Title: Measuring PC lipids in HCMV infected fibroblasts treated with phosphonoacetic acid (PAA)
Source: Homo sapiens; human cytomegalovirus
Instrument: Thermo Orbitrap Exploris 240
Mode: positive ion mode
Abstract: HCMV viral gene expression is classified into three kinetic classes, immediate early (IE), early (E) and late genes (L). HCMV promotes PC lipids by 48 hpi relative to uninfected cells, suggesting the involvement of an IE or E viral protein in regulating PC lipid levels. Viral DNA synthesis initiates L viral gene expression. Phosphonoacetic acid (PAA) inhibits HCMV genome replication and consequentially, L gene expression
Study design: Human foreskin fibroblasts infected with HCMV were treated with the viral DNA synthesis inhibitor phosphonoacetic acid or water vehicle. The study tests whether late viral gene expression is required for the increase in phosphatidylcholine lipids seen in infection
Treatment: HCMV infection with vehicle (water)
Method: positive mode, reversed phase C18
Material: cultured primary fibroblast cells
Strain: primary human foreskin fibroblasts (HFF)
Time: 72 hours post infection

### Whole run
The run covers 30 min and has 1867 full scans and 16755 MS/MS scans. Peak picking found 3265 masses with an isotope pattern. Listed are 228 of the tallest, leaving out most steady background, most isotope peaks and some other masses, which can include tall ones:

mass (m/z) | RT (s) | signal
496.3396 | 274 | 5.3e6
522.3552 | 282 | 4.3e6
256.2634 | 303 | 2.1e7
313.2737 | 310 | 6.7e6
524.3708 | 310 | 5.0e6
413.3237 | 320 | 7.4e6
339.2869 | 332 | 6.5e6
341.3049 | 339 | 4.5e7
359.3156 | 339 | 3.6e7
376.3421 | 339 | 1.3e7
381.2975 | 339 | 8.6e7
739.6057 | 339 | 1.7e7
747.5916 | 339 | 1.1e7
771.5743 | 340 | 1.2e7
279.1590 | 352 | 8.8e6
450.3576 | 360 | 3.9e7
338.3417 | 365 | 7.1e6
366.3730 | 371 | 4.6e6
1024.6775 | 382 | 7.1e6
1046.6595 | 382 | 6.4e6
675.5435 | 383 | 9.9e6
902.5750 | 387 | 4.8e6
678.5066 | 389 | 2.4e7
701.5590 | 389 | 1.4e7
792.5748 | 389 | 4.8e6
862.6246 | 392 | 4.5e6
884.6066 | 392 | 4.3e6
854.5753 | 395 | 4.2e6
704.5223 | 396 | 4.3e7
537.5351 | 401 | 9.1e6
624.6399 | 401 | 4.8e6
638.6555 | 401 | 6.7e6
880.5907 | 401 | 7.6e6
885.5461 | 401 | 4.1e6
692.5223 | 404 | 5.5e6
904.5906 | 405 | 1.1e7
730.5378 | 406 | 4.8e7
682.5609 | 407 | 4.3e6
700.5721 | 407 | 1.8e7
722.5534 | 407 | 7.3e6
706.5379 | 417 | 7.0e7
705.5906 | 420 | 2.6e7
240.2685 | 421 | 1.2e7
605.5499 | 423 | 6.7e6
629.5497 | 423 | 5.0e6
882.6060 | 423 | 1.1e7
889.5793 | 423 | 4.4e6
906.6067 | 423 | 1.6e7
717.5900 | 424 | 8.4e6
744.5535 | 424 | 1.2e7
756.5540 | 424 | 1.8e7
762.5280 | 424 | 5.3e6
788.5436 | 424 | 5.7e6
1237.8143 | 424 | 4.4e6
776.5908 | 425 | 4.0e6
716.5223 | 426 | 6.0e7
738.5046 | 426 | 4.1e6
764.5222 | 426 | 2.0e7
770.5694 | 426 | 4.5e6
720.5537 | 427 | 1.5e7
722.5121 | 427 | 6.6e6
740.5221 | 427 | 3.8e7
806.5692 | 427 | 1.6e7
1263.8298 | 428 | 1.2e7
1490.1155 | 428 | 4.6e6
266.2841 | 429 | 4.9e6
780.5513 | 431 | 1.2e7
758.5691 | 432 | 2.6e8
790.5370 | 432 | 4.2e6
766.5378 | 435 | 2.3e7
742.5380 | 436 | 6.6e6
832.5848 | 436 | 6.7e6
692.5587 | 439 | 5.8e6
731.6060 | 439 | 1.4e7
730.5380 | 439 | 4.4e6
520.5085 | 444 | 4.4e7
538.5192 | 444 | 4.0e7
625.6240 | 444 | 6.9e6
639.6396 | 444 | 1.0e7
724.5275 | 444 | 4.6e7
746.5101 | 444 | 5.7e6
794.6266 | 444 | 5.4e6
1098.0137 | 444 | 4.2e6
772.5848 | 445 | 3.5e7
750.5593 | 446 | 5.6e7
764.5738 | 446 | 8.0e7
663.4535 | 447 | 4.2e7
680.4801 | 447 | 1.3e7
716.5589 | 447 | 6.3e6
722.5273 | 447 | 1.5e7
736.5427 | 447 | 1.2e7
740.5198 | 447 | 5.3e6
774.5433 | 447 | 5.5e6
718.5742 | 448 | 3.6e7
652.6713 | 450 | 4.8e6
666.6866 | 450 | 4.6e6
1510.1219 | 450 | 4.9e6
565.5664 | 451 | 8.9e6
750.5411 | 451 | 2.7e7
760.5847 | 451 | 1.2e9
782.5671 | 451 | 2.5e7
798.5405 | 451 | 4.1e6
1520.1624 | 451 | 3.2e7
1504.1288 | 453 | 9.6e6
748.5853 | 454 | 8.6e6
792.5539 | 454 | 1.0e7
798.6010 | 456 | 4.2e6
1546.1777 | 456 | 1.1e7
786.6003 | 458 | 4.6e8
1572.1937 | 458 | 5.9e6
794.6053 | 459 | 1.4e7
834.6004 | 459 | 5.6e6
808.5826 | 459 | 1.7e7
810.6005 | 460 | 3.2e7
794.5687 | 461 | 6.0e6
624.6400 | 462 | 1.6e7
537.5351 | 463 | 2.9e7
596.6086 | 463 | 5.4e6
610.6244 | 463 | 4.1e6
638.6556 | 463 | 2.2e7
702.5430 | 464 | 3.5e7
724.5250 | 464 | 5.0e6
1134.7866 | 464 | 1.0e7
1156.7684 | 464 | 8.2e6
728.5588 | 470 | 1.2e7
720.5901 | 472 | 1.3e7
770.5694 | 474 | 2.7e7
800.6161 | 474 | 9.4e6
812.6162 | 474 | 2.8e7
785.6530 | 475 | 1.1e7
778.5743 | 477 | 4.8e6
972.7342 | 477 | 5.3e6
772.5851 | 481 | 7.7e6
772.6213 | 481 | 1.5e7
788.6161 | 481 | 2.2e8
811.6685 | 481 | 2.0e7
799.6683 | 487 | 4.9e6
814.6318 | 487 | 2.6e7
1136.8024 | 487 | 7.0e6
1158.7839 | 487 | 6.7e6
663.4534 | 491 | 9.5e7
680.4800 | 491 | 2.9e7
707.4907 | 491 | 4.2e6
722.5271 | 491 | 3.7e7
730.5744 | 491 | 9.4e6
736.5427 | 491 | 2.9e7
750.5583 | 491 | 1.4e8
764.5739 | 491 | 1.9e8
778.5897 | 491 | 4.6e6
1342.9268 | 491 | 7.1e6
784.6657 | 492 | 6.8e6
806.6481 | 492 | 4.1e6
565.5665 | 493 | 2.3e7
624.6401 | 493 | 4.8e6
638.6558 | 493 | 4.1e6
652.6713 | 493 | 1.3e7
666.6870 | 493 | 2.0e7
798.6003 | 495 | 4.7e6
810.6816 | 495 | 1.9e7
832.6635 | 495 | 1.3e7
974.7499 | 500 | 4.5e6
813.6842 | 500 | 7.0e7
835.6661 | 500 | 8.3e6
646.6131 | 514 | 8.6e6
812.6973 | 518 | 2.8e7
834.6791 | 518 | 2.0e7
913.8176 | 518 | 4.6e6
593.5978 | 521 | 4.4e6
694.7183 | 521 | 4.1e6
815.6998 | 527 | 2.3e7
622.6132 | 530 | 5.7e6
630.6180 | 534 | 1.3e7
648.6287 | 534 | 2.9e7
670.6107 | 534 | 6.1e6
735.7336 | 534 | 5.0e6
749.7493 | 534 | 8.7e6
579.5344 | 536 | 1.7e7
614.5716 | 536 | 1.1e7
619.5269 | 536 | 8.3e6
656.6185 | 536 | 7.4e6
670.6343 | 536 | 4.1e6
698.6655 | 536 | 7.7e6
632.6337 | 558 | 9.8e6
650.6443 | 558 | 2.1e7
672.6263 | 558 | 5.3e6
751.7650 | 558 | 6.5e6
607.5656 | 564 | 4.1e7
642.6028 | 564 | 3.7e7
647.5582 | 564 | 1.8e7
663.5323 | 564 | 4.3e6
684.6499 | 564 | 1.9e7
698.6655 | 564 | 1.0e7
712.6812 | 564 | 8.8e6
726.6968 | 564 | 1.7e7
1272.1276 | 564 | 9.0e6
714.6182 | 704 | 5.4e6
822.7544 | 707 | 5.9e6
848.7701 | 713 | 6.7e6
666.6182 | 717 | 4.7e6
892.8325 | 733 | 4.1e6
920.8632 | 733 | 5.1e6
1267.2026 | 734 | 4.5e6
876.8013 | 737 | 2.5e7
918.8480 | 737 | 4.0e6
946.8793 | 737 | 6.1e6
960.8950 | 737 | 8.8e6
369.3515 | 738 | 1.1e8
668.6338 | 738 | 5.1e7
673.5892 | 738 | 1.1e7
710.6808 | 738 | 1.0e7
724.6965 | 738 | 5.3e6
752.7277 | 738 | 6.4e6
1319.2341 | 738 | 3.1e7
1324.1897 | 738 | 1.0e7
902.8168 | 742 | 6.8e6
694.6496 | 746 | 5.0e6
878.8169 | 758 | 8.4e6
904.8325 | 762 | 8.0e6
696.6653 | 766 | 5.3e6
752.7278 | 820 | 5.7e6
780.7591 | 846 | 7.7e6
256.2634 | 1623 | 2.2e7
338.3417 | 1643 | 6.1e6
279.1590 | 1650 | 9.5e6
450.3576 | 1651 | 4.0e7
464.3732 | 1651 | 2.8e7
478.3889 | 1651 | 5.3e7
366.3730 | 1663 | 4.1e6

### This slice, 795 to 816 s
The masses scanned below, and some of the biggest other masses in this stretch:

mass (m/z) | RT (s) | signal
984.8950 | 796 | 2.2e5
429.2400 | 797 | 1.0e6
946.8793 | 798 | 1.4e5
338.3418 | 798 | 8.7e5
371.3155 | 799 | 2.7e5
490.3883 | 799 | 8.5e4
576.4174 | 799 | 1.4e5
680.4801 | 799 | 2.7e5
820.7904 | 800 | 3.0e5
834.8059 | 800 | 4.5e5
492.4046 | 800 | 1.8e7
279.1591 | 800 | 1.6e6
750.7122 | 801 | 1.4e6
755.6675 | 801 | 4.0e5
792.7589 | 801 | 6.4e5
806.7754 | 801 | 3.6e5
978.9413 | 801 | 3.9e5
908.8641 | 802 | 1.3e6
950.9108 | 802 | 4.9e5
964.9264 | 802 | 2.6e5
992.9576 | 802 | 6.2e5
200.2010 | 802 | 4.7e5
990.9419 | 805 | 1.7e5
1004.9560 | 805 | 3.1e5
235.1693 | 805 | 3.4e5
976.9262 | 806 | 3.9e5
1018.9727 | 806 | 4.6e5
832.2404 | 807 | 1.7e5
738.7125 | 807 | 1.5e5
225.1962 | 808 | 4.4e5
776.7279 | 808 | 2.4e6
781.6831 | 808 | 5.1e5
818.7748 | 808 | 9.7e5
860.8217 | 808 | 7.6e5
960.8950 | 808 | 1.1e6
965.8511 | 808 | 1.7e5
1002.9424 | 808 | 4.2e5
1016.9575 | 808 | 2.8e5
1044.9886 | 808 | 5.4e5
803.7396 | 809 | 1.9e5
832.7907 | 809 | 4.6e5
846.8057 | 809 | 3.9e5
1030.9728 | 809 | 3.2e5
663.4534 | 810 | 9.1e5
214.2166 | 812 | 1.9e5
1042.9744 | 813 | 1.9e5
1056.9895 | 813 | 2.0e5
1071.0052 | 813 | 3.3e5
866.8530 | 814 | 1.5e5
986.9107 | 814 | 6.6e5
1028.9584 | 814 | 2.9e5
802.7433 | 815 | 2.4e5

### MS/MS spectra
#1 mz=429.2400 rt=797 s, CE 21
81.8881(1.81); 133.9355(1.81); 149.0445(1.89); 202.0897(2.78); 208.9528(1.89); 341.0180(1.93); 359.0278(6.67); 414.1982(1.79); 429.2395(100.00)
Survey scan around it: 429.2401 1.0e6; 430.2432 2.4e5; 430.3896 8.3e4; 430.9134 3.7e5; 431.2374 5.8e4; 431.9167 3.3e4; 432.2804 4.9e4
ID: Reads as siloxane background ion. A better scan would help confirm this. Confidence 0.93.

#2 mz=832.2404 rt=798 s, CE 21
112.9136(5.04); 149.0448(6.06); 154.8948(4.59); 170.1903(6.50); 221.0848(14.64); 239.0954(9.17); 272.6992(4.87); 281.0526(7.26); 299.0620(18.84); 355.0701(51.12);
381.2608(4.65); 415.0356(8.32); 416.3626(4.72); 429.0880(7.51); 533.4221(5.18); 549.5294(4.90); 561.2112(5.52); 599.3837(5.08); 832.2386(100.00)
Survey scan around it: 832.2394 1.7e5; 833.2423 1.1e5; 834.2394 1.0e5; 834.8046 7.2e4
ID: No confident formula. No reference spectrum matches.

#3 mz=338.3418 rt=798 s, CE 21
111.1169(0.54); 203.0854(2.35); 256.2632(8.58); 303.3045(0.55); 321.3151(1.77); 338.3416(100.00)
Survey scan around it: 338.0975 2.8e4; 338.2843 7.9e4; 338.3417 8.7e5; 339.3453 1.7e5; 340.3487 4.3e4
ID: C22H44NO+; most likely C22H43NO as [M+H]+. No structure assigned. Confidence 0.96.
Assigned peaks: 338.3416 precursor; 321.3151 C22H41O+; 303.3045 C22H39+; 256.2632 C16H34NO+; 111.1169 C8H15+

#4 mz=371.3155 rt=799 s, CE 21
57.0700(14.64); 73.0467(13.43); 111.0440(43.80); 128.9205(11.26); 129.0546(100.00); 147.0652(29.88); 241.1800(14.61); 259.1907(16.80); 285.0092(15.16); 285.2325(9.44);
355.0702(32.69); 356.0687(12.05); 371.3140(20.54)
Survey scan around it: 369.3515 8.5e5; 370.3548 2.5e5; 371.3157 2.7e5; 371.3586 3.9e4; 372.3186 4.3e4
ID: Likely Di(2-ethylhexyl) adipate, CCCCC(CC)COC(=O)CCCCC(=O)OCC(CC)CCCC (C22H42O4, [M+H]+). Confidence 0.89.
Assigned peaks: 371.3140 precursor; 259.1907 C14H27O4+ (*OC(=O)CCCCC(=O)OCC(CC)CCCC); 241.1800 C14H25O3+ (*C(=O)CCCCC(=O)OCC(CC)CCCC); 147.0652 C6H11O4+; 129.0546 C6H9O3+; 111.0440 C6H7O2+; 57.0700 C4H9+ (*CCCC)
Structure candidates for C22H42O4 [M+H]+, most likely first: Di(2-ethylhexyl) adipate, CCCCC(CC)COC(=O)CCCCC(=O)OCC(CC)CCCC: 89%; Dioctyl adipate, CCCCCCCCOC(=O)CCCCC(=O)OCCCCCCCC: 3%; not listed: 8%

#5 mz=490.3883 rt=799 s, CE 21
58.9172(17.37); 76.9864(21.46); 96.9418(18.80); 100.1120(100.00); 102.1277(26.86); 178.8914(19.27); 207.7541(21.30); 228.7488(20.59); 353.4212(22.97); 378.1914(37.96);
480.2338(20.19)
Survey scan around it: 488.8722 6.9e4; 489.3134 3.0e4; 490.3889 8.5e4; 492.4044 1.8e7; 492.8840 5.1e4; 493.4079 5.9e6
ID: No confident formula. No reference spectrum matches.

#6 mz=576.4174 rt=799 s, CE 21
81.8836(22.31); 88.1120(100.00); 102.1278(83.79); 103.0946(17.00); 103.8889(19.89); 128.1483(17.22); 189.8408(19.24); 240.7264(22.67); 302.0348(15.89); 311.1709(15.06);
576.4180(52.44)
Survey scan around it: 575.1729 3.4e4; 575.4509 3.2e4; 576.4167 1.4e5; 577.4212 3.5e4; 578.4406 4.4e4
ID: No confident formula. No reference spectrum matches.

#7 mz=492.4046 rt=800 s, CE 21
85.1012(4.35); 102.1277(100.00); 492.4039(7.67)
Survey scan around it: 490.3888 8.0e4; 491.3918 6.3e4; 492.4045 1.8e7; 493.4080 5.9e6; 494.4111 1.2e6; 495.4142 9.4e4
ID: Ion formula probably C30H54NO4+. A better scan would help confirm this. Confidence 0.80.
Assigned peaks: 492.4039 precursor; 85.1012 C6H13+

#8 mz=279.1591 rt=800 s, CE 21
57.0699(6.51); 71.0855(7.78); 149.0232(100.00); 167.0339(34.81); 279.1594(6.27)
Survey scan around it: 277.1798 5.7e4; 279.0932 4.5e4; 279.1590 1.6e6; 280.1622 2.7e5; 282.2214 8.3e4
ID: [M+H]+ of C16H22O4; best candidate, uncertain: MEHP, CCCCC(CC)COC(=O)c1ccccc1C(=O)O. Confidence 0.67. Class: Benzene and substituted derivatives.
Assigned peaks: 279.1594 precursor; 167.0339 C8H7O4+; 149.0232 C8H5O3+; 71.0855 C5H11+; 57.0699 C4H9+
Structure candidates for C16H22O4 [M+H]+, most likely first: MEHP, CCCCC(CC)COC(=O)c1ccccc1C(=O)O: 67%; Octyl hydrogen phthalate, CCCCCCCCOC(=O)c1ccccc1C(=O)O: 4%; not listed: 29%

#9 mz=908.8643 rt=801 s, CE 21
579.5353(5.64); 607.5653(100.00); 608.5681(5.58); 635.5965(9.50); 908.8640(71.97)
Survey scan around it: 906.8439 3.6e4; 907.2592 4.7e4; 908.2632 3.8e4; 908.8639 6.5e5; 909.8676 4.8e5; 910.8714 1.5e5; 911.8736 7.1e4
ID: Level 3: TG 54:0 | C57H110O6 | [M+NH4]+. Sum composition; the individual chains are not resolved.
Assigned peaks: 908.8640 precursor; 635.5965 C41H79O4+; 607.5653 C39H75O4+; 579.5353 C37H71O4+

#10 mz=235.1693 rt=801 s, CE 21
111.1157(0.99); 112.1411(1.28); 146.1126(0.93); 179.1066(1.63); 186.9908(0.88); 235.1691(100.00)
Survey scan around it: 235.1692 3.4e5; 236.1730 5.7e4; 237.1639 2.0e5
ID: Ion formula probably C15H23O2+.

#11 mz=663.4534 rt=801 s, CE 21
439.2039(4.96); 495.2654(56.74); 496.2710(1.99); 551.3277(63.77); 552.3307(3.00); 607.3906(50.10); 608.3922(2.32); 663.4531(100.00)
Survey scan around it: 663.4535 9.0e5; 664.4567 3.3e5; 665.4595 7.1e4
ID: Likely Tris(2,4-di-tert-butylphenyl)phosphate, CC(C)(C)c1ccc(OP(=O)(Oc2ccc(C(C)(C)C)cc2C(C)(C)C)Oc2ccc(C(C)(C)C)cc2C(C)(C)C)c(C(C)(C)C)c1 (C42H63O4P, [M+H]+). Confidence 0.81. Class: Organic phosphoric acids and derivatives.
Assigned peaks: 663.4531 precursor; 607.3906 C38H56O4P+; 551.3277 C34H48O4P+; 495.2654 C30H40O4P+; 439.2039 C26H32O4P+
Structure candidates for C42H63O4P [M+H]+, most likely first: Tris(2,4-di-tert-butylphenyl)phosphate, CC(C)(C)c1ccc(OP(=O)(Oc2ccc(C(C)(C)C)cc2C(C)(C)C)Oc2ccc(C(C)(C)C)cc2C(C)(C)C)c(C(C)(C)C)c1: 81%; not listed: 19%

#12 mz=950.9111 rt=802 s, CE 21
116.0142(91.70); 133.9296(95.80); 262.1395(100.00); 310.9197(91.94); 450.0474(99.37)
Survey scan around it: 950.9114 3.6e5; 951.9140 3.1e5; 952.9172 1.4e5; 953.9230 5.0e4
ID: Ion formula probably C60H120NO6+.

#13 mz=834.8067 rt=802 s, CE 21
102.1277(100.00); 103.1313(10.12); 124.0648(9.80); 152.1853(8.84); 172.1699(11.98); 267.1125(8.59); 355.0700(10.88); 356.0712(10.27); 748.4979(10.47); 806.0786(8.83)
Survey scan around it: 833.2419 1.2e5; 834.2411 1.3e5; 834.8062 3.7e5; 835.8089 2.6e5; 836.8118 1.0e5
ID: No confident formula. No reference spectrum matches.

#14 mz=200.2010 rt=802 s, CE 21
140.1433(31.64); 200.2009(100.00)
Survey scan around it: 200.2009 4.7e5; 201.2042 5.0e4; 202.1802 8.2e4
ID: C12H26NO+; most likely C12H25NO as [M+H]+. No structure assigned. Confidence 0.76.
Assigned peaks: 200.2009 precursor; 140.1433 C9H18N+

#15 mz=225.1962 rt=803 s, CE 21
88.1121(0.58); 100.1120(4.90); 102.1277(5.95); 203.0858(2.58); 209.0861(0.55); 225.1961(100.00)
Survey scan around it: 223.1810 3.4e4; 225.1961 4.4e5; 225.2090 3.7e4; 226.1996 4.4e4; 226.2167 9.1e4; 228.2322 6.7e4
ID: Ion formula probably C13H25N2O+. Confidence 0.54.
Assigned peaks: 225.1961 precursor; 102.1277 C6H16N+; 100.1120 C6H14N+; 88.1121 C5H14N+
Structure candidates for C13H24N2O [M+H]+, most likely first: Dicyclohexylurea, O=C(NC1CCCCC1)NC1CCCCC1: 36%; not listed: 64%

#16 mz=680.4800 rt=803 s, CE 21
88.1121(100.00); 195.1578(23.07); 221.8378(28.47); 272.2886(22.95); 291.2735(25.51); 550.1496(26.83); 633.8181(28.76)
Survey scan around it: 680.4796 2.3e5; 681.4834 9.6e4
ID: Composition C42H67NO4P+; not identified further. Another ion of the same compound would help confirm this. Some main peaks are unassigned, so the spectrum may be mixed.

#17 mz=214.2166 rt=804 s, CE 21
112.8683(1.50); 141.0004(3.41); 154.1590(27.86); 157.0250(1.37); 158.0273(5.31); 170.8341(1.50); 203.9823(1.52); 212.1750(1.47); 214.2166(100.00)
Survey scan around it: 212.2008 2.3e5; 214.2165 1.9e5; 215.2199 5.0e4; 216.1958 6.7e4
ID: Composition C13H28NO+; not identified further. A better scan would help confirm this. Confidence 0.92.
Assigned peaks: 214.2166 precursor; 154.1590 C10H20N+

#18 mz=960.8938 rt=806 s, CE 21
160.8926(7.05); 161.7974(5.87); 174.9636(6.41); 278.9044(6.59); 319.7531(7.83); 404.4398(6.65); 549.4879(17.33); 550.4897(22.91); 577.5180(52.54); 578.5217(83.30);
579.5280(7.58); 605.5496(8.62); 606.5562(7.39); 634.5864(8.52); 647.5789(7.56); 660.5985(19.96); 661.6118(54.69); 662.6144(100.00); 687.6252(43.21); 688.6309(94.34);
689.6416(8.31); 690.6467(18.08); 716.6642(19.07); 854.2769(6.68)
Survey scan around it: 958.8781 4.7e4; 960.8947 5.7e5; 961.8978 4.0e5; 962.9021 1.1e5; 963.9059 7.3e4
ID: Level 3: TG 58:2 | C61H114O6 | [M+NH4]+. Sum composition; the individual chains are not resolved.
Assigned peaks: 661.6118 C43H81O4+; 605.5496 C39H73O4+; 577.5180 C37H69O4+; 549.4879 C35H65O4+

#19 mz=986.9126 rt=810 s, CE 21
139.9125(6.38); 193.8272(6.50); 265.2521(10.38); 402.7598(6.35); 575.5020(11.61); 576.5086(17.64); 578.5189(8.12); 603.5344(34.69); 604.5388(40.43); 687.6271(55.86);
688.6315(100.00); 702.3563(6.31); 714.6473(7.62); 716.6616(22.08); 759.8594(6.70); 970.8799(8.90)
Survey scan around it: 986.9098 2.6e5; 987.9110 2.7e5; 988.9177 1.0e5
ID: Level 3: TG 60:3 | C63H116O6 | [M+NH4]+.
Assigned peaks: 970.8799 C62H116NO6+; 687.6271 C45H83O4+; 603.5344 C39H71O4+; 575.5020 C37H67O4+; 265.2521 C18H33O+

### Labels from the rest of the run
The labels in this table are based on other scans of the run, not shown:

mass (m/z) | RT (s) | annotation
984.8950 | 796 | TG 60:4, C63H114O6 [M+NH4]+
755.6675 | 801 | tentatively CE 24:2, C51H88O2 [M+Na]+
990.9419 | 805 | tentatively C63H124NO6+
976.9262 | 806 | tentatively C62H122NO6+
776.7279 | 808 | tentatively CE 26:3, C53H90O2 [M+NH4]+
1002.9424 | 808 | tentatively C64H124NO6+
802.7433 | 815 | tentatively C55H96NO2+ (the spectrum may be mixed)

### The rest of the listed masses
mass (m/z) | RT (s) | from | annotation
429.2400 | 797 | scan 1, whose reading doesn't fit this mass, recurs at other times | not assigned (perhaps background, or a peak's tail)
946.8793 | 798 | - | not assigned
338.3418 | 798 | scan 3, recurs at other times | probably C22H43NO [M+H]+ (perhaps background, or a peak's tail)
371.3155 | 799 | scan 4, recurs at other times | likely Di(2-ethylhexyl) adipate, C22H42O4 [M+H]+, usually a lab contaminant (perhaps background, or a peak's tail)
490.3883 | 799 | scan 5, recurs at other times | not assigned (perhaps background, or a peak's tail)
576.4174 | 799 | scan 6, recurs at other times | not assigned (perhaps background, or a peak's tail)
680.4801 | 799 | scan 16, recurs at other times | probably C42H67NO4P+ (the spectrum may be mixed) (perhaps background, or a peak's tail)
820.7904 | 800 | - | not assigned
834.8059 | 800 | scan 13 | not assigned
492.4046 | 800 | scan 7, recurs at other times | tentatively C30H54NO4+ (perhaps background, or a peak's tail)
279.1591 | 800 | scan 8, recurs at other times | tentatively MEHP, C16H22O4 [M+H]+, usually a lab contaminant (perhaps background, or a peak's tail)
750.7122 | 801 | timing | probably [M+NH4]+ of the molecule that gives 755.6675 (tentatively CE 24:2)
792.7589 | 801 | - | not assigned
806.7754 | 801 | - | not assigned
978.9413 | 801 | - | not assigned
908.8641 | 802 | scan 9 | TG 54:0, C57H110O6 [M+NH4]+
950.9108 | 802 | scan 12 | tentatively C60H120NO6+
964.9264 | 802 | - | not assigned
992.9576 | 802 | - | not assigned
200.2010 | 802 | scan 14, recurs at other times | probably C12H25NO [M+H]+ (perhaps background, or a peak's tail)
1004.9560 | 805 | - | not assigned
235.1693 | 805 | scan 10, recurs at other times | tentatively C15H23O2+ (perhaps background, or a peak's tail)
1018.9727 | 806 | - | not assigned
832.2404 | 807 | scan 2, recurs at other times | not assigned (perhaps background, or a peak's tail)
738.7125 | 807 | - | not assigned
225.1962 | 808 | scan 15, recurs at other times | tentatively C13H25N2O+ (perhaps background, or a peak's tail)
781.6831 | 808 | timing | probably [M+Na]+ of the molecule that gives 776.7279 (tentatively CE 26:3)
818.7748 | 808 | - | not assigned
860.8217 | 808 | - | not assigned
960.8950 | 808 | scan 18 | TG 58:2, C61H114O6 [M+NH4]+
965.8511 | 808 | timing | probably [M+Na]+ of the molecule that gives 960.8950 (TG 58:2)
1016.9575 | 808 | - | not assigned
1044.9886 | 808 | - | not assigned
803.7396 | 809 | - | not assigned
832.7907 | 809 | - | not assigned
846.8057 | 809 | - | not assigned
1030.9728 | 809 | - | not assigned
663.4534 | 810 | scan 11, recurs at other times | likely Tris(2,4-di-tert-butylphenyl)phosphate, C42H63O4P [M+H]+, usually a lab contaminant (perhaps background, or a peak's tail)
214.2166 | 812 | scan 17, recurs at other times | probably C13H28NO+ (perhaps background, or a peak's tail)
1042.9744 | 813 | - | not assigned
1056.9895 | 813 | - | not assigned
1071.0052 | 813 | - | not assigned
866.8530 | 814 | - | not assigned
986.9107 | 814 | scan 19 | TG 60:3, C63H116O6 [M+NH4]+
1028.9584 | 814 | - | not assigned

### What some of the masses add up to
- At 801 s, 2 masses probably come from one molecule, tentatively CE 24:2 (C51H88O2): 755.6675 [M+Na]+ and 750.7122 [M+NH4]+.
- At 808 s, 2 masses probably come from one molecule, TG 58:2 (C61H114O6): 960.8950 [M+NH4]+ and 965.8511 [M+Na]+.
- At 808 s, 2 masses probably come from one molecule, tentatively CE 26:3 (C53H90O2): 776.7279 [M+NH4]+ and 781.6831 [M+Na]+.